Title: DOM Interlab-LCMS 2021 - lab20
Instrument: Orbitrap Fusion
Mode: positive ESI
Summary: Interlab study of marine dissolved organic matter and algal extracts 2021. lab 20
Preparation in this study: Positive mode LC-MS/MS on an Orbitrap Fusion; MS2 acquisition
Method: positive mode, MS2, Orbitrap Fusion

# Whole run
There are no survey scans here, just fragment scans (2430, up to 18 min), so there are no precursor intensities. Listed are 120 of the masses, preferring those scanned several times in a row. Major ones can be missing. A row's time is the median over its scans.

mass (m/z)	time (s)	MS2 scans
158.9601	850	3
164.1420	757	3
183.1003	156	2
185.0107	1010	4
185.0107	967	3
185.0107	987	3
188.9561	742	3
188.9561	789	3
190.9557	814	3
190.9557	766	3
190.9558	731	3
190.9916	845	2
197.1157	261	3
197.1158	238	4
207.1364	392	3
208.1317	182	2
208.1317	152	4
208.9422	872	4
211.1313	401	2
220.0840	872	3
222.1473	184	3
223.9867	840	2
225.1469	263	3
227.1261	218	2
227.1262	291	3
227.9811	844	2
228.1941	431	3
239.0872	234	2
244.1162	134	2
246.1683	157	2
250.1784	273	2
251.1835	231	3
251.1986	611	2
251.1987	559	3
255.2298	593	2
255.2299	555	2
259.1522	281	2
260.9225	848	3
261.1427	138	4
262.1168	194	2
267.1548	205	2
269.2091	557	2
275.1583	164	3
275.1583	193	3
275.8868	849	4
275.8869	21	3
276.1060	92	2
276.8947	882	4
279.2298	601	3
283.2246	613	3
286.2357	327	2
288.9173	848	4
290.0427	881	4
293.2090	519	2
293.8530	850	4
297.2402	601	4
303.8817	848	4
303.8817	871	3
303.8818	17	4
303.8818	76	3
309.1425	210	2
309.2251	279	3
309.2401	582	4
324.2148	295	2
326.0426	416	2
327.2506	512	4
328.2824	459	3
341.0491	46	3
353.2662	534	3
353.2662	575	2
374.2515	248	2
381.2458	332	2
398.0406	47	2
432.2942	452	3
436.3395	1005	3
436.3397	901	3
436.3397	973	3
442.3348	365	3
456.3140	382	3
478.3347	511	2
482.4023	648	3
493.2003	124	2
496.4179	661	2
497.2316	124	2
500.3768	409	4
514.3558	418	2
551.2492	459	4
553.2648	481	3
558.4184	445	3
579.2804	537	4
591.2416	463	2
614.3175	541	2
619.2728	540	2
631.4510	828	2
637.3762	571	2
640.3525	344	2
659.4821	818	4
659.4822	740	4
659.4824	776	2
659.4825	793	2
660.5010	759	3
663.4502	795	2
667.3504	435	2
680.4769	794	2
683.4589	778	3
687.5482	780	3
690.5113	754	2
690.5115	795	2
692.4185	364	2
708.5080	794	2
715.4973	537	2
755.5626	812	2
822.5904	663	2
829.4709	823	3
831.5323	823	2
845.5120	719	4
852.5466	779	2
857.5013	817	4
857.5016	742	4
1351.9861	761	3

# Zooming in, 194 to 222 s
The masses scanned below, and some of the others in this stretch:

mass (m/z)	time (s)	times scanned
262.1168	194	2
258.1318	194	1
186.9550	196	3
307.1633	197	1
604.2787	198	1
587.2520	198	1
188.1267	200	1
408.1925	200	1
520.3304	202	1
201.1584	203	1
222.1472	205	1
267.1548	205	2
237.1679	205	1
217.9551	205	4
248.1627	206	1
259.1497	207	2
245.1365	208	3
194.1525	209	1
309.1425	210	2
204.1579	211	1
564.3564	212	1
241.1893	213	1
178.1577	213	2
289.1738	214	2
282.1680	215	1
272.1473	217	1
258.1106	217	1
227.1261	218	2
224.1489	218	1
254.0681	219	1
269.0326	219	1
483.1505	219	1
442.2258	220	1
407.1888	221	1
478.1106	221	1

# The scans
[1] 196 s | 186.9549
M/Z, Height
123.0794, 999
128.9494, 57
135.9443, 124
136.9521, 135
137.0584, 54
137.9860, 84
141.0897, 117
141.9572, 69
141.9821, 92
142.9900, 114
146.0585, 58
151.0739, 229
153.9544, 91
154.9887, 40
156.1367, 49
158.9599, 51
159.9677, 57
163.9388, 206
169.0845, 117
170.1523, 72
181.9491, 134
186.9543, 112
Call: Reads as iron adduct ion (FeC4H5NO4+). (p = 0.87)

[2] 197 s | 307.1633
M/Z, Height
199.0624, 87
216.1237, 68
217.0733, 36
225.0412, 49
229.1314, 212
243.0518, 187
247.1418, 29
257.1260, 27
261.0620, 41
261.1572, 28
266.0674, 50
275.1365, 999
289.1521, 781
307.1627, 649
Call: Ion C16H23N2O4+, likely [M+H]+ of C16H22N2O4; structure open. (p = 0.73).
Fragment ions: m/z 229.1314 C14H17N2O+ loss of C2H6O3; m/z 275.1365 C15H19N2O3+ loss of CH4O; m/z 289.1521 C16H21N2O3+ loss of H2O; m/z 307.1627 C16H23N2O4+ precursor

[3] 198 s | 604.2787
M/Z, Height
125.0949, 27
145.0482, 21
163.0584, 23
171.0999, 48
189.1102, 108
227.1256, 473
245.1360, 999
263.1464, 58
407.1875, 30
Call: Ion C24H46NO16+, likely [M+NH4]+ of C24H42O16; structure open. (p = 0.98).
Fragment ions: m/z 171.0999 C9H15O3+; m/z 189.1102 C9H17O4+; m/z 227.1256 C12H19O4+; m/z 245.1360 C12H21O5+; m/z 263.1464 C12H23O6+

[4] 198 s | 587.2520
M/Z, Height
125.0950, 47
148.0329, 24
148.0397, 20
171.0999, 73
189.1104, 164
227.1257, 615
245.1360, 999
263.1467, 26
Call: Comes out with scan 3, and the two masses fit one molecule, C24H42O16, as [M+NH4]+ there and [M+H]+ here. That would make the ion C24H43O16+.
Fragment ions: m/z 125.0950 C8H13O+; m/z 171.0999 C9H15O3+; m/z 189.1104 C9H17O4+; m/z 227.1257 C12H19O4+; m/z 245.1360 C12H21O5+

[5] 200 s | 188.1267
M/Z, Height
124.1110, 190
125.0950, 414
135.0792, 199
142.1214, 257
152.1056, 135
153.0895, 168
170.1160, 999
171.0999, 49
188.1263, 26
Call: [M+H]+ of C9H17NO3; best candidate, uncertain: 9-amino-9-oxononanoic acid, NC(=O)CCCCCCCC(=O)O. (p = 0.50). Likely class: Fatty Acyls.
Fragment ions: m/z 124.1110 C8H14N+ loss of CH2O2 + H2O; m/z 125.0950 C8H13O+ loss of CH5NO2; m/z 135.0792 C9H11O+ loss of 2 H2O + NH3; m/z 142.1214 C8H16NO+ loss of CH2O2; m/z 152.1056 C9H14NO+ loss of 2 H2O; m/z 153.0895 C9H13O2+ loss of H2O + NH3; m/z 170.1160 C9H16NO2+ loss of H2O; m/z 171.0999 C9H15O3+ loss of NH3; m/z 188.1263 C9H18NO3+ precursor
Chance of each structure for C9H17NO3 [M+H]+: 9-amino-9-oxononanoic acid, NC(=O)CCCCCCCC(=O)O 50%; 8-amino-7-oxononanoic acid, CC(N)C(=O)CCCCCC(=O)O 7%; 8-amino-2-methyl-8-oxooctanoic acid, CC(CCCCCC(N)=O)C(=O)O 5%; something else 38%

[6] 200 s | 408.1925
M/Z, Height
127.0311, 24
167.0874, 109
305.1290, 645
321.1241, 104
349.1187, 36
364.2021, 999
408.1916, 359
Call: Tentative composition C20H30N3O4S+. (p = 0.85).
Fragment ions: m/z 167.0874 C10H15S+; m/z 305.1290 C16H21N2O2S+ loss of C4H9NO2; m/z 321.1241 C16H21N2O3S+ loss of C4H9NO; m/z 364.2021 C19H30N3O2S+ loss of CO2; m/z 408.1916 C20H30N3O4S+ precursor

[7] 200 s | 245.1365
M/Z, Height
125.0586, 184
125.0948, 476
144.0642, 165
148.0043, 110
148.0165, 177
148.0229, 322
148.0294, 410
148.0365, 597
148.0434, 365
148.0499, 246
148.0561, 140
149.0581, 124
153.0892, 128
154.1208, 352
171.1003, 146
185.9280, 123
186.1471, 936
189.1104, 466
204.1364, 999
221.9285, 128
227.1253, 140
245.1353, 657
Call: The ion is C12H21O5+. A better scan would help confirm this.

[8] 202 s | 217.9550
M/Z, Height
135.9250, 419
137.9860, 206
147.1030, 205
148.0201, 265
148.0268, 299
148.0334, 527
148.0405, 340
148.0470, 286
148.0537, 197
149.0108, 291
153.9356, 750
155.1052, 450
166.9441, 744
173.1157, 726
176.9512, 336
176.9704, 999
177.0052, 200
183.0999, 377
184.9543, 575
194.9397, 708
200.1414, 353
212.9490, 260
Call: Reads as inorganic or metal-containing ion. (p = 0.80)

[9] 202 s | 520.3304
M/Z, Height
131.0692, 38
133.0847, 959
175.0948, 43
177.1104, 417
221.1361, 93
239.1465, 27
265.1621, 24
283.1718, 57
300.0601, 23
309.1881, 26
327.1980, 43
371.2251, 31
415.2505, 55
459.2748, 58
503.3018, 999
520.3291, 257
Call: Likely undecaethylene glycol, OCCOCCOCCOCCOCCOCCOCCOCCOCCOCCOCCO (C22H46O12, [M+NH4]+). (p = 0.82). Likely class: Organooxygen compounds.
Fragment ions: m/z 133.0847 C6H13O3+ from *CCOCCOCCO; m/z 175.0948 C8H15O4+; m/z 177.1104 C8H17O4+ from *CCOCCOCCOCCO; m/z 221.1361 C10H21O5+ from *CCOCCOCCOCCOCCO; m/z 283.1718 C12H27O7+ from *OCCOCCOCCOCCOCCOCCO; m/z 327.1980 C14H31O8+ from *OCCOCCOCCOCCOCCOCCOCCO; m/z 415.2505 C18H39O10+ from *OCCOCCOCCOCCOCCOCCOCCOCCOCCO; m/z 459.2748 C20H43O11+ from *OCCOCCOCCOCCOCCOCCOCCOCCOCCOCCO; m/z 503.3018 C22H47O12+ loss of NH3; m/z 520.3291 C22H50NO12+ precursor
Chance of each structure for C22H46O12 [M+NH4]+: undecaethylene glycol, OCCOCCOCCOCCOCCOCCOCCOCCOCCOCCOCCO 82%; something else 18%

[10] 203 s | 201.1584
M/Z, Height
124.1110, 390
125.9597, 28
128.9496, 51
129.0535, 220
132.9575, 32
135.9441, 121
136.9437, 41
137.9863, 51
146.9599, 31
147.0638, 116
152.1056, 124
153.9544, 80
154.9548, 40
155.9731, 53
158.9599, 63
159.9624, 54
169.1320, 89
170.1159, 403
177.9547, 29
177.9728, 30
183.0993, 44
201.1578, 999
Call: Ion C10H21N2O2+, likely [M+H]+ of C10H20N2O2; structure open. (p = 0.84).
Fragment ions: m/z 124.1110 C8H14N+ loss of C2H7NO2; m/z 152.1056 C9H14NO+; m/z 169.1320 C9H17N2O+ loss of CH4O; m/z 170.1159 C9H16NO2+ loss of CH5N; m/z 201.1578 C10H21N2O2+ precursor

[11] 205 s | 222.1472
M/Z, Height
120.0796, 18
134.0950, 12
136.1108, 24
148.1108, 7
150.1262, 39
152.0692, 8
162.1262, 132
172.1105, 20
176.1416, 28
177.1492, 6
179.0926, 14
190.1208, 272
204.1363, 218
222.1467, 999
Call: The ion is C13H20NO2+. (p = 0.99).
Fragment ions: m/z 120.0796 C8H10N+ loss of C5H10O2; m/z 134.0950 C9H12N+ loss of C4H8O2; m/z 136.1108 C9H14N+ loss of C4H6O2; m/z 150.1262 C10H16N+ loss of C3H4O2; m/z 162.1262 C11H16N+ loss of C2H4O2; m/z 172.1105 C12H14N+; m/z 176.1416 C12H18N+ loss of CH2O2; m/z 190.1208 C12H16NO+ loss of CH4O; m/z 204.1363 C13H18NO+ loss of H2O; m/z 222.1467 C13H20NO2+ precursor

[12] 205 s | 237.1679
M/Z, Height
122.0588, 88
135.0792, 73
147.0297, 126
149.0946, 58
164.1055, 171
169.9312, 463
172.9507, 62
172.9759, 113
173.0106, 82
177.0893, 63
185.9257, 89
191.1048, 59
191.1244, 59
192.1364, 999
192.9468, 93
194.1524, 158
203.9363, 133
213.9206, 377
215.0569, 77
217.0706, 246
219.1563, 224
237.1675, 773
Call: Precursor loses H2O to 219.1563. Low-mass fragments fit 164.1055 C10H14NO+, 122.0588 C7H8NO+.

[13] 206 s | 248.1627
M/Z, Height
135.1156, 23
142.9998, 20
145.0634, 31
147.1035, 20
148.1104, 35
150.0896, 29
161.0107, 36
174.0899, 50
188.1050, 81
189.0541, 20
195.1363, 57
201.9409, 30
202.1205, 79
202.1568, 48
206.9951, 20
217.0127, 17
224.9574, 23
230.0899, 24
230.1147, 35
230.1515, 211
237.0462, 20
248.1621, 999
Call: The ion is C15H22NO2+. (p = 0.95).
Fragment ions: m/z 135.1156 C10H15+ loss of C5H7NO2; m/z 145.0634 C10H9O+ loss of C5H13NO; m/z 148.1104 C10H14N+ loss of C5H8O2; m/z 150.0896 C9H12NO+ loss of C6H10O; m/z 174.0899 C11H12NO+ loss of C4H10O; m/z 188.1050 C12H14NO+ loss of C3H8O; m/z 195.1363 C12H19O2+ loss of C3H3N; m/z 202.1205 C13H16NO+ loss of C2H6O; m/z 202.1568 C14H20N+ loss of CH2O2; m/z 230.1515 C15H20NO+ loss of H2O; m/z 248.1621 C15H22NO2+ precursor

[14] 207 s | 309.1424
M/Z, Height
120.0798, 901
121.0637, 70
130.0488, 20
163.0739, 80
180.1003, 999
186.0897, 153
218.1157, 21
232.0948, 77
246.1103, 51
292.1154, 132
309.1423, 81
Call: Ion C15H21N2O5+, likely [M+H]+ of C15H20N2O5; structure open. (p = 0.99). Likely class: Carboxylic acids and derivatives.
Fragment ions: m/z 120.0798 C8H10N+ loss of C7H11NO5; m/z 121.0637 C8H9O+ loss of C7H12N2O4; m/z 163.0739 C10H11O2+ loss of C5H10N2O3; m/z 180.1003 C10H14NO2+ loss of C5H7NO3; m/z 186.0897 C12H12NO+ loss of C3H9NO4; m/z 232.0948 C13H14NO3+ loss of C2H7NO2; m/z 246.1103 C14H16NO3+ loss of CH5NO2; m/z 292.1154 C15H18NO5+ loss of NH3; m/z 309.1423 C15H21N2O5+ precursor
Chance of each structure for C15H20N2O5 [M+H]+: COC(=O)C(Cc1ccccc1)NC(=O)CCC(N)C(=O)O (in silico) 23%; something else 77%

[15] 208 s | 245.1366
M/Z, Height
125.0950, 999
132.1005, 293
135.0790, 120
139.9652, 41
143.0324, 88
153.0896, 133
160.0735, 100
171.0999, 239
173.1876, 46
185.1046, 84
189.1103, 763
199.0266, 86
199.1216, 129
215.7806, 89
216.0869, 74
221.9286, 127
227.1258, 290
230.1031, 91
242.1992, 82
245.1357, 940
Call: The ion is C12H21O5+. (p = 0.99).
Fragment ions: m/z 125.0950 C8H13O+ loss of C4H8O4; m/z 135.0790 C9H11O+; m/z 143.0324 C6H7O4+ loss of C6H14O; m/z 153.0896 C9H13O2+ loss of C3H8O3; m/z 171.0999 C9H15O3+ loss of C3H6O2; m/z 189.1103 C9H17O4+ loss of C3H4O; m/z 227.1258 C12H19O4+ loss of H2O; m/z 245.1357 C12H21O5+ precursor

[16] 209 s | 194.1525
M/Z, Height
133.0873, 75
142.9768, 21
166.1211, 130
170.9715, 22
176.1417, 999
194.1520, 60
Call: The ion is C12H20NO+. (p = 1.00).
Fragment ions: m/z 166.1211 C10H16NO+ loss of C2H4; m/z 176.1417 C12H18N+ loss of H2O; m/z 194.1520 C12H20NO+ precursor

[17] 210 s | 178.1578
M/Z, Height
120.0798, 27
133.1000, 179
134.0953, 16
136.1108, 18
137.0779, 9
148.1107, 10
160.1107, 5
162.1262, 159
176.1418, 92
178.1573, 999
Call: Ion C12H20N+, likely [M+H]+ of C12H19N; structure open. (p = 0.98). Likely class: Benzene and substituted derivatives.
Fragment ions: m/z 120.0798 C8H10N+ loss of C4H10; m/z 133.1000 C10H13+ loss of C2H7N; m/z 134.0953 C9H12N+ loss of C3H8; m/z 136.1108 C9H14N+ loss of C3H6; m/z 148.1107 C10H14N+ loss of C2H6; m/z 162.1262 C11H16N+ loss of CH4; m/z 178.1573 C12H20N+ precursor
Chance of each structure for C12H19N [M+H]+: 2,6-Diisopropylaniline, CC(C)c1cccc(C(C)C)c1N 31%; something else 69%

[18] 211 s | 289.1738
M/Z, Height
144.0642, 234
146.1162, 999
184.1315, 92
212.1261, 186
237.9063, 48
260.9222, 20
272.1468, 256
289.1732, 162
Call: Ion C13H25N2O5+, likely [M+H]+ of C13H24N2O5; structure open. (p = 0.99). Likely class: Carboxylic acids and derivatives.
Fragment ions: m/z 144.0642 C6H10NO3+ loss of C7H15NO2; m/z 146.1162 C7H16NO2+ loss of C6H9NO3; m/z 184.1315 C10H18NO2+ loss of C3H7NO3; m/z 212.1261 C11H18NO3+ loss of C2H7NO2; m/z 272.1468 C13H22NO5+ loss of NH3; m/z 289.1732 C13H25N2O5+ precursor
Chance of each structure for C13H24N2O5 [M+H]+: COC(=O)C(N)CCC(=O)NC(CC(C)C)C(=O)OC (in silico) 12%; something else 88%

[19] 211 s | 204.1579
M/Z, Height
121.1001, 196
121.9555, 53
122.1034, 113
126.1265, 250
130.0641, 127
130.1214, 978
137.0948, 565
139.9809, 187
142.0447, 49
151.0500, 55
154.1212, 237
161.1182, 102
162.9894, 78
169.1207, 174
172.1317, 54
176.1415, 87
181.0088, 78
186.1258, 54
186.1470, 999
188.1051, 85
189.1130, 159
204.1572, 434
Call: Ion C10H22NO3+, likely [M+H]+ of C10H21NO3; structure open. (p = 0.96).
Fragment ions: m/z 121.1001 C9H13+; m/z 126.1265 C8H16N+ loss of C2H6O3; m/z 130.1214 C7H16NO+ loss of C3H6O2; m/z 137.0948 C9H13O+; m/z 154.1212 C9H16NO+; m/z 169.1207 C10H17O2+ loss of H2O + NH3; m/z 172.1317 C9H18NO2+ loss of CH4O; m/z 186.1470 C10H20NO2+ loss of H2O; m/z 204.1572 C10H22NO3+ precursor

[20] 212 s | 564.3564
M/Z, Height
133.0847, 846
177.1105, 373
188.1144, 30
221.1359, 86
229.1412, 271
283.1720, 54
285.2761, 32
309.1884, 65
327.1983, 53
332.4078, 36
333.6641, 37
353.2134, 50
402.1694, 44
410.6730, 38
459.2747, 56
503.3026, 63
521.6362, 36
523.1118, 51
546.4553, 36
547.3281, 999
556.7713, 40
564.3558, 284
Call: Likely dodecaethylene glycol, OCCOCCOCCOCCOCCOCCOCCOCCOCCOCCOCCOCCO (C24H50O13, [M+NH4]+). (p = 0.77). Likely class: Organooxygen compounds.
Fragment ions: m/z 133.0847 C6H13O3+ from *CCOCCOCCO; m/z 177.1105 C8H17O4+ from *CCOCCOCCOCCO; m/z 221.1359 C10H21O5+ from *CCOCCOCCOCCOCCO; m/z 229.1412 C12H21O4+; m/z 283.1720 C12H27O7+ from *OCCOCCOCCOCCOCCOCCO; m/z 309.1884 C14H29O7+ from *CCOCCOCCOCCOCCOCCOCCO; m/z 327.1983 C14H31O8+ from *OCCOCCOCCOCCOCCOCCOCCO; m/z 459.2747 C20H43O11+ from *OCCOCCOCCOCCOCCOCCOCCOCCOCCOCCO; m/z 503.3026 C22H47O12+ from *OCCOCCOCCOCCOCCOCCOCCOCCOCCOCCOCCO; m/z 547.3281 C24H51O13+ loss of NH3; m/z 564.3558 C24H54NO13+ precursor
Chance of each structure for C24H50O13 [M+NH4]+: dodecaethylene glycol, OCCOCCOCCOCCOCCOCCOCCOCCOCCOCCOCCOCCO 77%; something else 23%

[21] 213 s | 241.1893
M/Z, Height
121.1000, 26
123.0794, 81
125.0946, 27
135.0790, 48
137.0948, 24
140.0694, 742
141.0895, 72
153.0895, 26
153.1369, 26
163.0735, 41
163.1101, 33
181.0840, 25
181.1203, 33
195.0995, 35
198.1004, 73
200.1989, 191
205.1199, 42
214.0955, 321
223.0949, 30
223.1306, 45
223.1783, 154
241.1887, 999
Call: Tentative composition C13H25N2O2+. (p = 0.82).
Fragment ions: m/z 123.0794 C8H11O+ loss of C5H14N2O; m/z 140.0694 C7H10NO2+ loss of C6H15N; m/z 141.0895 C8H13O2+ loss of C5H12N2; m/z 163.1101 C11H15O+; m/z 181.1203 C11H17O2+ loss of C2H8N2; m/z 223.1783 C13H23N2O+ loss of H2O; m/z 241.1887 C13H25N2O2+ precursor

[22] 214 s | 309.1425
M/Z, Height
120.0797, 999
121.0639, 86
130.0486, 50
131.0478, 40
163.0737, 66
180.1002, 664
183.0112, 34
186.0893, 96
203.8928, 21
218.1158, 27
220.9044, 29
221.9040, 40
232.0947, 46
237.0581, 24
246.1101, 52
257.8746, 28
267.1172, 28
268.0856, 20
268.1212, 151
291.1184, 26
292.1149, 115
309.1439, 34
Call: Ion C15H21N2O5+, likely [M+H]+ of C15H20N2O5; structure open. (p = 0.97). Likely class: Carboxylic acids and derivatives.
Fragment ions: m/z 120.0797 C8H10N+ loss of C7H11NO5; m/z 121.0639 C8H9O+ loss of C7H12N2O4; m/z 130.0486 C5H8NO3+ loss of C10H13NO2; m/z 163.0737 C10H11O2+ loss of C5H10N2O3; m/z 180.1002 C10H14NO2+ loss of C5H7NO3; m/z 186.0893 C12H12NO+ loss of C3H9NO4; m/z 232.0947 C13H14NO3+ loss of C2H7NO2; m/z 246.1101 C14H16NO3+ loss of CH5NO2; m/z 292.1149 C15H18NO5+ loss of NH3; m/z 309.1439 C15H21N2O5+ precursor
Chance of each structure for C15H20N2O5 [M+H]+: COC(=O)C(Cc1ccccc1)NC(=O)CCC(N)C(=O)O (in silico) 23%; something else 77%

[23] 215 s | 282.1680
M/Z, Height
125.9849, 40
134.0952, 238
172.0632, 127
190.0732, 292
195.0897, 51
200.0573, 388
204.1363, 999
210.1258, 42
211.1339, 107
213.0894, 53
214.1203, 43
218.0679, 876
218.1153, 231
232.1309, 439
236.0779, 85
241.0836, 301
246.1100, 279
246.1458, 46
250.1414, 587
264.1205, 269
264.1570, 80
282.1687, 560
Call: Ion C15H24NO4+, likely [M+H]+ of C15H23NO4; structure open. (p = 0.78).
Fragment ions: m/z 134.0952 C9H12N+ loss of C6H12O4; m/z 204.1363 C13H18NO+ loss of C2H6O3; m/z 210.1258 C15H16N+; m/z 211.1339 C15H17N+•; m/z 214.1203 C14H16NO+; m/z 218.1153 C13H16NO2+; m/z 232.1309 C14H18NO2+; m/z 246.1458 C15H20NO2+ loss of 2 H2O; m/z 250.1414 C14H20NO3+ loss of CH4O; m/z 264.1570 C15H22NO3+ loss of H2O; m/z 282.1687 C15H24NO4+ precursor

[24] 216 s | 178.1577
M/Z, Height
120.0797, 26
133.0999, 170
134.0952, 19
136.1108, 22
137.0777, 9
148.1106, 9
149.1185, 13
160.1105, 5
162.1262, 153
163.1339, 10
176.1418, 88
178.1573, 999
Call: Ion C12H20N+, likely [M+H]+ of C12H19N; structure open. (p = 0.98). Likely class: Benzene and substituted derivatives.
Fragment ions: m/z 120.0797 C8H10N+ loss of C4H10; m/z 133.0999 C10H13+ loss of C2H7N; m/z 134.0952 C9H12N+ loss of C3H8; m/z 136.1108 C9H14N+ loss of C3H6; m/z 148.1106 C10H14N+ loss of C2H6; m/z 162.1262 C11H16N+ loss of CH4; m/z 178.1573 C12H20N+ precursor
Chance of each structure for C12H19N [M+H]+: 2,6-Diisopropylaniline, CC(C)c1cccc(C(C)C)c1N 31%; something else 69%

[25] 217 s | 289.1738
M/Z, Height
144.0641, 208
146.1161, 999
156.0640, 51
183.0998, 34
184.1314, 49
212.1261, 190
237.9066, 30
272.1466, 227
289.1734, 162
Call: Ion C13H25N2O5+, likely [M+H]+ of C13H24N2O5; structure open. (p = 0.99). Likely class: Carboxylic acids and derivatives.
Fragment ions: m/z 144.0641 C6H10NO3+ loss of C7H15NO2; m/z 146.1161 C7H16NO2+ loss of C6H9NO3; m/z 156.0640 C7H10NO3+ loss of C6H15NO2; m/z 184.1314 C10H18NO2+ loss of C3H7NO3; m/z 212.1261 C11H18NO3+ loss of C2H7NO2; m/z 272.1466 C13H22NO5+ loss of NH3; m/z 289.1734 C13H25N2O5+ precursor
Chance of each structure for C13H24N2O5 [M+H]+: COC(=O)C(N)CCC(=O)NC(CC(C)C)C(=O)OC (in silico) 12%; something else 88%

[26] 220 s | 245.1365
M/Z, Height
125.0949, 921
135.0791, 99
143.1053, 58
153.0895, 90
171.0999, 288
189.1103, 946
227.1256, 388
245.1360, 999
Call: The ion is C12H21O5+. (p = 0.99).
Fragment ions: m/z 125.0949 C8H13O+ loss of C4H8O4; m/z 135.0791 C9H11O+; m/z 143.1053 C8H15O2+ loss of C4H6O3; m/z 153.0895 C9H13O2+ loss of C3H8O3; m/z 171.0999 C9H15O3+ loss of C3H6O2; m/z 189.1103 C9H17O4+ loss of C3H4O; m/z 227.1256 C12H19O4+ loss of H2O; m/z 245.1360 C12H21O5+ precursor

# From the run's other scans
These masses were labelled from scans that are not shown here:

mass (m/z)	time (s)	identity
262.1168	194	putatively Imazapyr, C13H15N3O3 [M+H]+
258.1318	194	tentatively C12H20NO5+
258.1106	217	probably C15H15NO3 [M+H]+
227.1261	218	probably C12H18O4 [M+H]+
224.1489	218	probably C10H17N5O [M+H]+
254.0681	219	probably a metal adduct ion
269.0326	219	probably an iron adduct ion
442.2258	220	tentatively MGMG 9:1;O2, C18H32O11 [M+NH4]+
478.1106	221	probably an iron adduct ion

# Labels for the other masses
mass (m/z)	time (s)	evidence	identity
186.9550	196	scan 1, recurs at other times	probably an iron adduct ion (perhaps background, or a peak's tail)
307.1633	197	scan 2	probably C16H22N2O4 [M+H]+
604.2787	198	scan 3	probably C24H42O16 [M+NH4]+
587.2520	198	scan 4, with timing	probably [M+H]+ of the molecule that gives 604.2787 (C24H42O16)
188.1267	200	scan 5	tentatively 9-amino-9-oxononanoic acid, C9H17NO3 [M+H]+
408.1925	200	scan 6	tentatively C20H30N3O4S+
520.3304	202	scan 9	likely undecaethylene glycol, C22H46O12 [M+NH4]+, usually a lab contaminant
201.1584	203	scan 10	probably C10H20N2O2 [M+H]+
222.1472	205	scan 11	C13H20NO2+
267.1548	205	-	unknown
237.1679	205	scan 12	unknown
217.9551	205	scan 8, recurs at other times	probably an inorganic or metal-containing ion (perhaps background, or a peak's tail)
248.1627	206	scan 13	C15H22NO2+
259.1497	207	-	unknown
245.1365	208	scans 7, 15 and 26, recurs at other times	probably C12H21O5+ (perhaps background, or a peak's tail)
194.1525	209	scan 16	C12H20NO+
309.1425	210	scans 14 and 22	probably C15H20N2O5 [M+H]+
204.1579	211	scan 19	probably C10H21NO3 [M+H]+
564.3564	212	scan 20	likely dodecaethylene glycol, C24H50O13 [M+NH4]+, usually a lab contaminant
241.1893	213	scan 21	tentatively C13H25N2O2+
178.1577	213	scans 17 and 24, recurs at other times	probably C12H19N [M+H]+ (perhaps background, or a peak's tail)
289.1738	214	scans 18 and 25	probably C13H24N2O5 [M+H]+
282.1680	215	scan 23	probably C15H23NO4 [M+H]+
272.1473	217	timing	probably [M+H-NH3]+ of the molecule that gives 289.1738 (C13H24N2O5)
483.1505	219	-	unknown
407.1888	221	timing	probably [M+H-H2O]+ of the molecule that gives 442.2258 (tentatively MGMG 9:1;O2)

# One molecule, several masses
- At 198 s, 2 masses probably come from one molecule, C24H42O16: 604.2787 [M+NH4]+ and 587.2520 [M+H]+.
- At 214 s, 2 masses probably come from one molecule, C13H24N2O5: 289.1738 [M+H]+ and 272.1473 [M+H-NH3]+.
- At 220 s, 2 masses probably come from one molecule, tentatively MGMG 9:1;O2 (C18H32O11): 442.2258 [M+NH4]+ and 407.1888 [M+H-H2O]+.